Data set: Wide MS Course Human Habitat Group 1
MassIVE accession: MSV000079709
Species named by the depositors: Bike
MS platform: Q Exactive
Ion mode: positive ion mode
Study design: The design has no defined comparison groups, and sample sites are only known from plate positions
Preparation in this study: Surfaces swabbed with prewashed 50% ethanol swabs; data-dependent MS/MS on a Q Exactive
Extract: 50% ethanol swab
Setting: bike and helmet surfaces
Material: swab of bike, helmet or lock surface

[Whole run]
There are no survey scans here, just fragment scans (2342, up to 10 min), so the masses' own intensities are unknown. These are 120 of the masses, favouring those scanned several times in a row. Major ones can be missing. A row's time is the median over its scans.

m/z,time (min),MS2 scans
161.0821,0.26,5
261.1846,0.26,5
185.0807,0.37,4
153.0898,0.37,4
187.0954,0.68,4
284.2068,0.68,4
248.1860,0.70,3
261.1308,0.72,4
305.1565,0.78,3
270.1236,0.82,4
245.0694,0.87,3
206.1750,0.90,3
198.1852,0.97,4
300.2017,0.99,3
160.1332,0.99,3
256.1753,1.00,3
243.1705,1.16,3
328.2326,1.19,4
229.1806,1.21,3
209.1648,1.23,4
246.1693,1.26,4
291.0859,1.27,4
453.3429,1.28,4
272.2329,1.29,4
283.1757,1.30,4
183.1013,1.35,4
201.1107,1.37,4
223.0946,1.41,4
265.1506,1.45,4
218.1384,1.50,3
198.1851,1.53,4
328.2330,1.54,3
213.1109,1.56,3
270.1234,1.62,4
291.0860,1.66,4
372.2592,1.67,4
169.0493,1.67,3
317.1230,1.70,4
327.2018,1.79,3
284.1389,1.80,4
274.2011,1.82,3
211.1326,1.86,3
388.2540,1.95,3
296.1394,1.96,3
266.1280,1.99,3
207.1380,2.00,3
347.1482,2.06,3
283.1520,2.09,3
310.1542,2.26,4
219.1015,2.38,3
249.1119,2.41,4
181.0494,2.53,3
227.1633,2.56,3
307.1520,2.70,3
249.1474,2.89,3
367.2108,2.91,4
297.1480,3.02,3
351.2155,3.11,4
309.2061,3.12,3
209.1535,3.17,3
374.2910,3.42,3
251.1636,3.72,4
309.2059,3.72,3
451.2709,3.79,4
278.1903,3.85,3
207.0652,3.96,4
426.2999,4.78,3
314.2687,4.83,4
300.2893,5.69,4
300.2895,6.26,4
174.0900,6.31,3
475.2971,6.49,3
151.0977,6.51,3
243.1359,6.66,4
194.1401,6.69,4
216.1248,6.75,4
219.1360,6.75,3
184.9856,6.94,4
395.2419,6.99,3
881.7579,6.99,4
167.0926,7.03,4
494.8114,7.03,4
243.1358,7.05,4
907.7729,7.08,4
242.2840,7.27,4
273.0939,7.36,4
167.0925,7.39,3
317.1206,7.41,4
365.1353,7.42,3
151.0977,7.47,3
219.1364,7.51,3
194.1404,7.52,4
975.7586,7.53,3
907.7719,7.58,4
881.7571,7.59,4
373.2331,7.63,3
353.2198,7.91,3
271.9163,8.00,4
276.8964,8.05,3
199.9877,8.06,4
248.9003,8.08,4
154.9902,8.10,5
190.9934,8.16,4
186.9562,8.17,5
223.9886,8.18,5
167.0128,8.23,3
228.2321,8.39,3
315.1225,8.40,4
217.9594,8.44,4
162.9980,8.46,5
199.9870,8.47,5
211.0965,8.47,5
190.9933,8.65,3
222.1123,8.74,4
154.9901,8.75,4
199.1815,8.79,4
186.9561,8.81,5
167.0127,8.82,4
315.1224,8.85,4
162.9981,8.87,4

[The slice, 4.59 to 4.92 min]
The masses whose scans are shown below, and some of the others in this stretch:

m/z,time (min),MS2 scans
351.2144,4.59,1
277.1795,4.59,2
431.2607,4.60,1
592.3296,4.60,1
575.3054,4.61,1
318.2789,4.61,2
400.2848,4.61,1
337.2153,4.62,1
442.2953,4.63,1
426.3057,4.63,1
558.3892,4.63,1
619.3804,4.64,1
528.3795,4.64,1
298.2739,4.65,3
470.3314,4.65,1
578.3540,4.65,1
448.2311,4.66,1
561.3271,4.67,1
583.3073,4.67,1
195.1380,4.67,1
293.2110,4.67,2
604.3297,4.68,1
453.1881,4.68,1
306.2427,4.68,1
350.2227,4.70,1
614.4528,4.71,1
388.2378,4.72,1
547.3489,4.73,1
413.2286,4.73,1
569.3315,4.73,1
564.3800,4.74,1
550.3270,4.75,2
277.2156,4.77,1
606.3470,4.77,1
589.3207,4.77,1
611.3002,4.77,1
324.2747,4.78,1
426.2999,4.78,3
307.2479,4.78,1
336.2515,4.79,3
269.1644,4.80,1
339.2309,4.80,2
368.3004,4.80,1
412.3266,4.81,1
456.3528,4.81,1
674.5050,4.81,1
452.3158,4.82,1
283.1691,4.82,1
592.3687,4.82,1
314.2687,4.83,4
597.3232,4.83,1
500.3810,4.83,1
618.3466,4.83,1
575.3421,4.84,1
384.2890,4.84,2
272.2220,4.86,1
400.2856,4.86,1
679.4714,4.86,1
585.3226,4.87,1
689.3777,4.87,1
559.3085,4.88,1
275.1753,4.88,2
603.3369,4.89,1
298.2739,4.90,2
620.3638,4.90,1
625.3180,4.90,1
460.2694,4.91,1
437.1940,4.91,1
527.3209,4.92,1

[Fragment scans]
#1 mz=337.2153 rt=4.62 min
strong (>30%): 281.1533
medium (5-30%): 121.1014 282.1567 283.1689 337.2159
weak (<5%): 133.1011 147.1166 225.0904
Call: Composition C23H29O2+; not identified further. Confidence 0.98.
Peak assignments:
- 337.2159: C23H29O2+ precursor
- 283.1689: C19H23O2+
- 281.1533: C19H21O2+
- 225.0904: C15H13O2+
- 147.1166: C11H15+
- 133.1011: C10H13+

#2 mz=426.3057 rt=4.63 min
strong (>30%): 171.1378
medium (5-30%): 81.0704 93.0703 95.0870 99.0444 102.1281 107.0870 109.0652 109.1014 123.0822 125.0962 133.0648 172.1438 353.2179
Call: C20H44NO8+; most likely C20H40O8 as [M+NH4]+. No structure assigned. Confidence 0.92. Class: Fatty Acyls.
Peak assignments:
- 353.2179: C16H33O8+
- 171.1378: C10H19O2+
- 133.0648: C9H9O+
- 125.0962: C8H13O+
- 109.1014: C8H13+
- 109.0652: C7H9O+
- 99.0444: C5H7O2+
- 93.0703: C7H9+
- 81.0704: C6H9+
Structure candidates for C20H40O8 [M+NH4]+, most likely first:
- CCCCCCCC(=O)OCCOCCOCCOCCOCCOCCO 52%
- none of these 48%

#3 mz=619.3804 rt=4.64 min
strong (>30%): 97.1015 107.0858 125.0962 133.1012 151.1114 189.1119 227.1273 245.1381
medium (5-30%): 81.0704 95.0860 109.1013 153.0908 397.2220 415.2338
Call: Composition C30H55N2O11+; not identified further. This ion alone may not settle the call. Confidence 0.92.
Peak assignments:
- 415.2338: C21H35O8+
- 397.2220: C21H33O7+
- 245.1381: C12H21O5+
- 227.1273: C12H19O4+
- 189.1119: C9H17O4+
- 153.0908: C9H13O2+
- 151.1114: C10H15O+
- 133.1012: C10H13+
- 125.0962: C8H13O+
- 109.1013: C8H13+
- 107.0858: C8H11+
- 97.1015: C7H13+
- 95.0860: C7H11+
- 81.0704: C6H9+

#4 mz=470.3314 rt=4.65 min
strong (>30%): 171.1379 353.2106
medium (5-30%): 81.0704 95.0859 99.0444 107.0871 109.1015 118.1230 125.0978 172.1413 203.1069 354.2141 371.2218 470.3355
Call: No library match. Formula: undetermined. Fragments with one fitting formula: 171.1379 C10H19O2+, 118.1230 C6H16NO+, 109.1015 C8H13+, 99.0444 C5H7O2+, 95.0859 C7H11+, 81.0704 C6H9+.

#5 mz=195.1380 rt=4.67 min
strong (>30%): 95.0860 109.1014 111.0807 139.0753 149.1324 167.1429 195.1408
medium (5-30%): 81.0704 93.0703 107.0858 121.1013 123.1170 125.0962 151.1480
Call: C12H19O2+; most likely C12H18O2 as [M+H]+. No structure assigned. Confidence 0.88.
Peak assignments:
- 167.1429: C11H19O+
- 151.1480: C11H19+
- 149.1324: C11H17+
- 139.0753: C8H11O2+
- 125.0962: C8H13O+
- 123.1170: C9H15+
- 111.0807: C7H11O+
- 109.1014: C8H13+
- 107.0858: C8H11+
- 95.0860: C7H11+
- 93.0703: C7H9+
- 81.0704: C6H9+

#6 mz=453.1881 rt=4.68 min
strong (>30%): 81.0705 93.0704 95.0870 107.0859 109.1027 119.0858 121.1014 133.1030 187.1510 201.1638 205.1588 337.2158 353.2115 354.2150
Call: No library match. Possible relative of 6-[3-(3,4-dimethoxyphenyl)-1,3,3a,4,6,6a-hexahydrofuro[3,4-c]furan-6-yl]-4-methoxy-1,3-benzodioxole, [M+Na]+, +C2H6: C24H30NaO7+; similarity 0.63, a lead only. Formula: undetermined. Fragments with one fitting formula: 119.0858 C9H11+, 107.0859 C8H11+, 93.0704 C7H9+, 81.0705 C6H9+.

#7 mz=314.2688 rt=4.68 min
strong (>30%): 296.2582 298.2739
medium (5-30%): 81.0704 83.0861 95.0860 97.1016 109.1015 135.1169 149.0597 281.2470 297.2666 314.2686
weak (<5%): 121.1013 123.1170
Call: Composition C18H36NO3+; not identified further. Confidence 0.99.
Peak assignments:
- 314.2686: C18H36NO3+ precursor
- 296.2582: C18H34NO2+
- 135.1169: C10H15+
- 123.1170: C9H15+
- 109.1015: C8H13+
- 97.1016: C7H13+
- 95.0860: C7H11+
- 83.0861: C6H11+
- 81.0704: C6H9+

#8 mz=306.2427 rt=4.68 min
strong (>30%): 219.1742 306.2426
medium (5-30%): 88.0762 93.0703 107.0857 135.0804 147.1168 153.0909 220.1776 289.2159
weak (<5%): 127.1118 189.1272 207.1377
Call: Composition C19H32NO2+; not identified further. Confidence 1.00.
Peak assignments:
- 306.2426: C19H32NO2+ precursor
- 289.2159: C19H29O2+
- 219.1742: C15H23O+
- 207.1377: C13H19O2+
- 189.1272: C13H17O+
- 153.0909: C9H13O2+
- 147.1168: C11H15+
- 135.0804: C9H11O+
- 127.1118: C8H15O+
- 107.0857: C8H11+
- 93.0703: C7H9+
- 88.0762: C4H10NO+

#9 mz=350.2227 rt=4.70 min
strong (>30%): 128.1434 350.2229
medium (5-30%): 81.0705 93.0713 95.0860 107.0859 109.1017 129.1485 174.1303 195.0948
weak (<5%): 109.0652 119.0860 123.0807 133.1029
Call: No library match. Formula: undetermined. Fragments with one fitting formula: 128.1434 C8H18N+, 123.0807 C8H11O+, 119.0860 C9H11+, 109.1017 C8H13+, 109.0652 C7H9O+, 107.0859 C8H11+, 95.0860 C7H11+, 81.0705 C6H9+.

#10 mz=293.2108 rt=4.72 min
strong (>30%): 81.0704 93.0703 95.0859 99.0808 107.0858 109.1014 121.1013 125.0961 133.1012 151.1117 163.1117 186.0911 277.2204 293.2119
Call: Composition C18H29O3+; not identified further. Confidence 1.00. Class: Fatty Acyls.
Peak assignments:
- 293.2119: C18H29O3+ precursor
- 163.1117: C11H15O+
- 151.1117: C10H15O+
- 133.1012: C10H13+
- 125.0961: C8H13O+
- 109.1014: C8H13+
- 107.0858: C8H11+
- 99.0808: C6H11O+
- 95.0859: C7H11+
- 93.0703: C7H9+
- 81.0704: C6H9+

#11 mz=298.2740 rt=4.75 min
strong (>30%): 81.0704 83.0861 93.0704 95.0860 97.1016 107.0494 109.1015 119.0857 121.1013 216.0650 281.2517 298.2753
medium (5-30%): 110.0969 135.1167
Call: Composition C18H36NO2+; not identified further. Confidence 0.99.
Peak assignments:
- 298.2753: C18H36NO2+ precursor
- 135.1167: C10H15+
- 119.0857: C9H11+
- 110.0969: C7H12N+
- 109.1015: C8H13+
- 107.0494: C7H7O+
- 97.1016: C7H13+
- 95.0860: C7H11+
- 93.0704: C7H9+
- 83.0861: C6H11+
- 81.0704: C6H9+
Structure candidates for C18H35NO2 [M+H]+, most likely first:
- 18-aminooctadec-9-enoic acid, NCCCCCCCCC=CCCCCCCCC(=O)O 7%
- 12-aminooctadec-9-enoic acid, CCCCCCC(N)CC=CCCCCCCCC(=O)O 5%
- none of these 88%

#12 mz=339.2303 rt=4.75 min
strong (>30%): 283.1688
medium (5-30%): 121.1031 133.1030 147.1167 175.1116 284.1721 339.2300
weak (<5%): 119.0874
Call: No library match. Candidate ion formulas, none certain: C23H31O2+ 0.26. Losses from the precursor: C4H8 to 283.1688. Fragments with one fitting formula: 147.1167 C11H15+.

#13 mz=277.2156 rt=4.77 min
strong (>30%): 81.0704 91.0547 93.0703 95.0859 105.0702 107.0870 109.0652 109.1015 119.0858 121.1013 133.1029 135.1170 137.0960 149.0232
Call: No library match. Candidate ion formulas, none certain: C18H29O2+ 0.84. If C18H29O2+: fragment formulas: 137.0960 C9H13O+, 135.1170 C10H15+, 119.0858 C9H11+, 109.1015 C8H13+, 109.0652 C7H9O+, 105.0702 C8H9+, 95.0859 C7H11+, 93.0703 C7H9+, 91.0547 C7H7+, 81.0704 C6H9+.

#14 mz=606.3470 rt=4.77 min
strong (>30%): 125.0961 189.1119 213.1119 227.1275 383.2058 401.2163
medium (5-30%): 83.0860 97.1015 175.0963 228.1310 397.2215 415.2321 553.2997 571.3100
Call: Tentative composition C29H52NO12+.
Peak assignments:
- 571.3100: C29H47O11+
- 553.2997: C29H45O10+
- 415.2321: C21H35O8+
- 401.2163: C20H33O8+
- 397.2215: C21H33O7+
- 383.2058: C20H31O7+
- 227.1275: C12H19O4+
- 213.1119: C11H17O4+
- 189.1119: C9H17O4+
- 175.0963: C8H15O4+
- 125.0961: C8H13O+
- 97.1015: C7H13+
- 83.0860: C6H11+

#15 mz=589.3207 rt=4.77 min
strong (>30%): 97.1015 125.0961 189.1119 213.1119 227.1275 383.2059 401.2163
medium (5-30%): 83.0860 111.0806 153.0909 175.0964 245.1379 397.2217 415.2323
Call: Tentative composition C29H49O12+.
Peak assignments:
- 415.2323: C21H35O8+
- 401.2163: C20H33O8+
- 397.2217: C21H33O7+
- 383.2059: C20H31O7+
- 245.1379: C12H21O5+
- 227.1275: C12H19O4+
- 213.1119: C11H17O4+
- 189.1119: C9H17O4+
- 175.0964: C8H15O4+
- 153.0909: C9H13O2+
- 125.0961: C8H13O+
- 111.0806: C7H11O+
- 97.1015: C7H13+
- 83.0860: C6H11+

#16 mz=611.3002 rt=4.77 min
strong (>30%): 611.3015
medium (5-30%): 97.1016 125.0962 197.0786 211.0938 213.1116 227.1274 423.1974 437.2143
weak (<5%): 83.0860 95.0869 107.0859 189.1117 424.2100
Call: Tentative composition C29H48NaO12+. Confidence 0.88.
Peak assignments:
- 611.3015: C29H48NaO12+ precursor
- 437.2143: C21H34NaO8+
- 424.2100: C22H32O8+•
- 227.1274: C12H19O4+
- 213.1116: C11H17O4+
- 211.0938: C9H16NaO4+
- 197.0786: C8H14NaO4+
- 189.1117: C9H17O4+
- 125.0962: C8H13O+
- 107.0859: C8H11+
- 97.1016: C7H13+
- 83.0860: C6H11+

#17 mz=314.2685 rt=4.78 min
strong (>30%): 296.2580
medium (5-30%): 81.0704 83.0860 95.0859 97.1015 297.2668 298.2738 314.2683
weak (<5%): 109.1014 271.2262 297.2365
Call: Composition C18H36NO3+; not identified further. Confidence 0.99.
Peak assignments:
- 314.2683: C18H36NO3+ precursor
- 296.2580: C18H34NO2+
- 271.2262: C16H31O3+
- 109.1014: C8H13+
- 97.1015: C7H13+
- 95.0859: C7H11+
- 83.0860: C6H11+
- 81.0704: C6H9+

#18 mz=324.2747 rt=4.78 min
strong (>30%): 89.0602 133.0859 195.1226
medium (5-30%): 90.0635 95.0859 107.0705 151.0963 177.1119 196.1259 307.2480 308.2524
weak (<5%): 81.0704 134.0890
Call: Tentatively CCCCCCCCOCCOCCOCCOCCO (C16H34O5, [M+NH4]+). Confidence 0.63. Class: Organooxygen compounds.
Peak assignments:
- 307.2480: C16H35O5+
- 195.1226: C8H19O5+
- 177.1119: C8H17O4+
- 151.0963: C6H15O4+
- 133.0859: C6H13O3+
- 107.0705: C4H11O3+
- 95.0859: C7H11+
- 89.0602: C4H9O2+
- 81.0704: C6H9+
Structure candidates for C16H34O5 [M+NH4]+, most likely first:
- CCCCCCCCOCCOCCOCCOCCO 63%
- none of these 37%

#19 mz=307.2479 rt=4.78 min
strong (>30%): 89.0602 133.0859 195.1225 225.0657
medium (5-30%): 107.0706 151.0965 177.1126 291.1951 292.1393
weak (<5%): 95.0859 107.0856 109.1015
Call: Comes out with scan 18, and the two masses fit one molecule, C16H34O5, as [M+NH4]+ there and [M+H]+ here. The ion is then C16H35O5+.
Peak assignments:
- 195.1225: C8H19O5+
- 177.1126: C8H17O4+
- 151.0965: C6H15O4+
- 133.0859: C6H13O3+
- 109.1015: C8H13+
- 107.0856: C8H11+
- 107.0706: C4H11O3+
- 95.0859: C7H11+
- 89.0602: C4H9O2+
Structure candidates for C16H34O5 [M+H]+, most likely first:
- CCCCCCCCOCCOCCOCCOCCO 34%
- none of these 66%

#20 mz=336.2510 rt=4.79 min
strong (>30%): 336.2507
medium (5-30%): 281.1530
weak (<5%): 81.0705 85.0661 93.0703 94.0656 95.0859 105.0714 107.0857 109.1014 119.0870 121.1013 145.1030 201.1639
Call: Composition C18H35NNaO3+; not identified further. This ion alone may not settle the call.

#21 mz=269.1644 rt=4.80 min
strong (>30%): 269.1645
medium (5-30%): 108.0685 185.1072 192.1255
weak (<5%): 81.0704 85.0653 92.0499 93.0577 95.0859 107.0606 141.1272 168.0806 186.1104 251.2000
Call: C17H21N2O+; most likely C17H20N2O as [M+H]+. No structure assigned. Confidence 0.99. Class: Benzene and substituted derivatives.
Peak assignments:
- 269.1645: C17H21N2O+ precursor
- 192.1255: C11H16N2O+•
- 185.1072: C12H13N2+
- 168.0806: C12H10N+
- 141.1272: C9H17O+
- 108.0685: C6H8N2+•
- 107.0606: C6H7N2+
- 95.0859: C7H11+
- 93.0577: C6H7N+•
- 92.0499: C6H6N+
- 85.0653: C5H9O+
- 81.0704: C6H9+

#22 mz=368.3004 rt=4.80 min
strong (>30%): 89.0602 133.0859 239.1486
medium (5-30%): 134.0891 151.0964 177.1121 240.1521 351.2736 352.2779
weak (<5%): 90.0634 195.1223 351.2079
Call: C18H42NO6+; most likely C18H38O6 as [M+NH4]+. No structure assigned. Confidence 0.98. Class: Organooxygen compounds.
Peak assignments:
- 351.2736: C18H39O6+
- 239.1486: C10H23O6+
- 195.1223: C8H19O5+
- 177.1121: C8H17O4+
- 151.0964: C6H15O4+
- 133.0859: C6H13O3+
- 89.0602: C4H9O2+
Structure candidates for C18H38O6 [M+NH4]+, most likely first:
- 3,6,9,12,15-Pentaoxatricosan-1-ol, CCCCCCCCOCCOCCOCCOCCOCCO 36%
- none of these 64%

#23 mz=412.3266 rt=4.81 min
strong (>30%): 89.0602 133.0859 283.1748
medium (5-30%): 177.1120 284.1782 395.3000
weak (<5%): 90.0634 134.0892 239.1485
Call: C20H46NO7+; most likely C20H42O7 as [M+NH4]+. No structure assigned. Confidence 0.99. Class: Organooxygen compounds.
Peak assignments:
- 395.3000: C20H43O7+
- 283.1748: C12H27O7+
- 239.1485: C10H23O6+
- 177.1120: C8H17O4+
- 133.0859: C6H13O3+
- 89.0602: C4H9O2+
Structure candidates for C20H42O7 [M+NH4]+, most likely first:
- CCCCCCCCOCCOCCOCCOCCOCCOCCO 38%
- CCCCC(CC)COCCOCCOCCOCCOCCOCCO 4%
- none of these 58%

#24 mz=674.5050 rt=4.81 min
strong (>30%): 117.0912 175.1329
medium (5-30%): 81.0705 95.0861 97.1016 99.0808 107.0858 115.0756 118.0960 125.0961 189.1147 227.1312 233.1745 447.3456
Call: Likely PPG (11), CC(O)COC(C)COC(C)COC(C)COC(C)COC(C)COC(C)COC(C)COC(C)COC(C)COC(C)CO or a close isomer (C33H68O12, [M+NH4]+). Confidence 0.72. Class: Organooxygen compounds. This scan alone may not settle the call.
Peak assignments:
- 233.1745: C12H25O4+
- 227.1312: C15H17NO+•
- 175.1329: C9H19O3+
- 125.0961: C8H13O+
- 117.0912: C6H13O2+
- 115.0756: C6H11O2+
- 107.0858: C8H11+
- 99.0808: C6H11O+
- 97.1016: C7H13+
- 95.0861: C7H11+
- 81.0705: C6H9+
Structure candidates for C33H68O12 [M+NH4]+, most likely first:
- PPG (11), CC(O)COC(C)COC(C)COC(C)COC(C)COC(C)COC(C)COC(C)COC(C)COC(C)COC(C)CO 37%
- none of these 63%

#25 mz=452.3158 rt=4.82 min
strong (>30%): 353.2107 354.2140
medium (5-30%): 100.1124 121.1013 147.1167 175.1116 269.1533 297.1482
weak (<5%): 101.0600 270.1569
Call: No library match. Formula: undetermined. Fragments with one fitting formula: 147.1167 C11H15+, 100.1124 C6H14N+.

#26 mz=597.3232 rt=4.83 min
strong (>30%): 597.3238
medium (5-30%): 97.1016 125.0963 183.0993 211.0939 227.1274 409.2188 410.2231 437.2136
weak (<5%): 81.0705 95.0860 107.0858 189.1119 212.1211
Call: Tentative composition C29H50NaO11+.
Peak assignments:
- 597.3238: C29H50NaO11+ precursor
- 437.2136: C21H34NaO8+
- 409.2188: C20H34NaO7+
- 227.1274: C12H19O4+
- 211.0939: C9H16NaO4+
- 189.1119: C9H17O4+
- 183.0993: C8H16NaO3+
- 125.0963: C8H13O+
- 107.0858: C8H11+
- 97.1016: C7H13+
- 95.0860: C7H11+
- 81.0705: C6H9+

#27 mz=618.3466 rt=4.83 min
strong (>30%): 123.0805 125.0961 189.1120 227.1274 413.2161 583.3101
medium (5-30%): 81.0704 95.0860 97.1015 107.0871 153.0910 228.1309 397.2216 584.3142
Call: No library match. Formula: undetermined. Losses from the precursor: H2O + NH3 to 583.3101. Fragments with one fitting formula: 125.0961 C8H13O+, 123.0805 C8H11O+, 97.1015 C7H13+, 95.0860 C7H11+, 81.0704 C6H9+.

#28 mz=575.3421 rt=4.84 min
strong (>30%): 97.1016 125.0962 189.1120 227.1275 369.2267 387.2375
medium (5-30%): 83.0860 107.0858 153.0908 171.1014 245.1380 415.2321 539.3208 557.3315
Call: Tentative composition C29H51O11+.
Peak assignments:
- 557.3315: C29H49O10+
- 539.3208: C29H47O9+
- 415.2321: C21H35O8+
- 387.2375: C20H35O7+
- 369.2267: C20H33O6+
- 245.1380: C12H21O5+
- 227.1275: C12H19O4+
- 189.1120: C9H17O4+
- 171.1014: C9H15O3+
- 153.0908: C9H13O2+
- 125.0962: C8H13O+
- 107.0858: C8H11+
- 97.1016: C7H13+
- 83.0860: C6H11+

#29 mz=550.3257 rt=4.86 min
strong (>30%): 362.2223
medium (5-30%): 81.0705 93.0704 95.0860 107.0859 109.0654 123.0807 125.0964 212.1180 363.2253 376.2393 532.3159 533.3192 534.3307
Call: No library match. Candidate ion formulas, none certain: C28H50NNaO6P+ 0.14. Losses from the precursor: H2O to 532.3159. Fragments with one fitting formula: 125.0964 C8H13O+, 123.0807 C8H11O+, 109.0654 C7H9O+, 107.0859 C8H11+, 95.0860 C7H11+, 93.0704 C7H9+, 81.0705 C6H9+.

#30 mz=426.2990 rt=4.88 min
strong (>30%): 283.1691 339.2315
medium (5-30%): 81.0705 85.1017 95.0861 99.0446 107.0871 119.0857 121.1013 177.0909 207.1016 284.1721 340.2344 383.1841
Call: Composition C27H40NO3+; not identified further. Confidence 0.92. Class: Benzene and substituted derivatives. This scan alone may not settle the call.
Peak assignments:
- 339.2315: C23H31O2+
- 283.1691: C19H23O2+
- 207.1016: C12H15O3+
- 177.0909: C11H13O2+
- 119.0857: C9H11+
- 99.0446: C5H7O2+
- 95.0861: C7H11+
- 85.1017: C6H13+
- 81.0705: C6H9+

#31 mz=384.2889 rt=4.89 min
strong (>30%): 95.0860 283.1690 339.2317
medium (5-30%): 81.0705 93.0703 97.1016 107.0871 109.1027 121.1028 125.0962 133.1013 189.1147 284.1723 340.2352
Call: Tentative composition C25H38NO2+. Confidence 0.57.
Peak assignments:
- 339.2317: C23H31O2+
- 283.1690: C19H23O2+
- 189.1147: C12H15NO+•
- 133.1013: C10H13+
- 125.0962: C8H13O+
- 97.1016: C7H13+
- 95.0860: C7H11+
- 93.0703: C7H9+
- 81.0705: C6H9+

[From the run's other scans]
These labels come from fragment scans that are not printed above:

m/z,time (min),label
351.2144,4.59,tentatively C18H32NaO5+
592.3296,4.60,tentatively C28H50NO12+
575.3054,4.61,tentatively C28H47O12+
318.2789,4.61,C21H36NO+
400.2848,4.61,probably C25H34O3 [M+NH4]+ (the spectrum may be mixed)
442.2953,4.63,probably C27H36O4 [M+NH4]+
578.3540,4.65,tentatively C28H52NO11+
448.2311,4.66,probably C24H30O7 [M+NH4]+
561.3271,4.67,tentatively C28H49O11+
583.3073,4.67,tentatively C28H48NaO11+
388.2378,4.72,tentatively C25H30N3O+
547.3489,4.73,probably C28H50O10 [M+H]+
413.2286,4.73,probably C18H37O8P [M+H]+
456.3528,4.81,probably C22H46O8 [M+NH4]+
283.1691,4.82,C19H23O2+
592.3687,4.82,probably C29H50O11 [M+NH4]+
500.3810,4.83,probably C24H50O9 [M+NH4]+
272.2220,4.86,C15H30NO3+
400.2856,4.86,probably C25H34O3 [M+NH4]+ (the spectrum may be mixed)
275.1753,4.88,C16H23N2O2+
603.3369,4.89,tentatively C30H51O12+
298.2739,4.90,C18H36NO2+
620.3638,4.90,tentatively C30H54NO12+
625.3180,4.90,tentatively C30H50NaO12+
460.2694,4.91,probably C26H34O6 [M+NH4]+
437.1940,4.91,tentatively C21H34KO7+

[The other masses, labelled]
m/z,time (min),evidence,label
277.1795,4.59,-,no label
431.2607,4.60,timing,probably [M+Na]+ of the molecule that gives 426.3057 (C20H40O8)
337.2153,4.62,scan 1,C23H29O2+
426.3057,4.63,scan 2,probably C20H40O8 [M+NH4]+
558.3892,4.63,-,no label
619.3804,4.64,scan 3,probably C30H55N2O11+
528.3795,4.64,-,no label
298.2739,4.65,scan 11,C18H36NO2+
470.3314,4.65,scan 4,no label
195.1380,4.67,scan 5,probably C12H18O2 [M+H]+
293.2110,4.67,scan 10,C18H29O3+
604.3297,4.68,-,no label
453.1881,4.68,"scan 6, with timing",probably [M+Na]+ of the molecule that gives 448.2311 (C24H30O7)
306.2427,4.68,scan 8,C19H32NO2+
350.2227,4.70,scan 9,no label
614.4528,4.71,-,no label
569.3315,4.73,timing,probably [M+Na]+ of the molecule that gives 547.3489 (C28H50O10)
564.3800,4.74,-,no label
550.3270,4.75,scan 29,no label
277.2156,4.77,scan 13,no label
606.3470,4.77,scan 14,tentatively C29H52NO12+
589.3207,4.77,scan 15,tentatively C29H49O12+
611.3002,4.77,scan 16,tentatively C29H48NaO12+
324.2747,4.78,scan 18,"tentatively CCCCCCCCOCCOCCOCCOCCO, C16H34O5 [M+NH4]+, usually a lab contaminant"
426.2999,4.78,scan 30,probably C27H40NO3+
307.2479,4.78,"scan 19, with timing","probably [M+H]+ of the molecule that gives 324.2747 (tentatively CCCCCCCCOCCOCCOCCOCCO), usually a lab contaminant"
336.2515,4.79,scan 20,probably C18H35NNaO3+
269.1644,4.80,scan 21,probably C17H20N2O [M+H]+
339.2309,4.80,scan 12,no label
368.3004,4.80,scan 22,probably C18H38O6 [M+NH4]+
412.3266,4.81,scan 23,probably C20H42O7 [M+NH4]+
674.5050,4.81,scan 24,"likely PPG (11) or an isomer, C33H68O12 [M+NH4]+, usually a lab contaminant"
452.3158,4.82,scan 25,no label
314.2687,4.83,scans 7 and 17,C18H36NO3+
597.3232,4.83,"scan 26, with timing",probably [M+Na]+ of the molecule that gives 592.3687 (C29H50O11)
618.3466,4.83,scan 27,no label
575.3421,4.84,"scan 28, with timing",probably [M+H]+ of the molecule that gives 592.3687 (C29H50O11)
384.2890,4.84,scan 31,tentatively C25H38NO2+
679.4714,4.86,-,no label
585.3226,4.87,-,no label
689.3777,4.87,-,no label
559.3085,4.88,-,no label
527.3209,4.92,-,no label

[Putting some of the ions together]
- At 4.63 min, 2 masses probably come from one molecule, C20H40O8: 426.3057 [M+NH4]+ and 431.2607 [M+Na]+.
- At 4.66 min, 2 masses probably come from one molecule, C24H30O7: 448.2311 [M+NH4]+ and 453.1881 [M+Na]+.
- At 4.73 min, 2 masses probably come from one molecule, C28H50O10: 547.3489 [M+H]+ and 569.3315 [M+Na]+.
- At 4.78 min, 2 masses probably come from one molecule, tentatively CCCCCCCCOCCOCCOCCOCCO (C16H34O5), usually a lab contaminant: 324.2747 [M+NH4]+ and 307.2479 [M+H]+.
- At 4.82 min, 3 masses probably come from one molecule, C29H50O11: 592.3687 [M+NH4]+, 575.3421 [M+H]+ and 597.3232 [M+Na]+.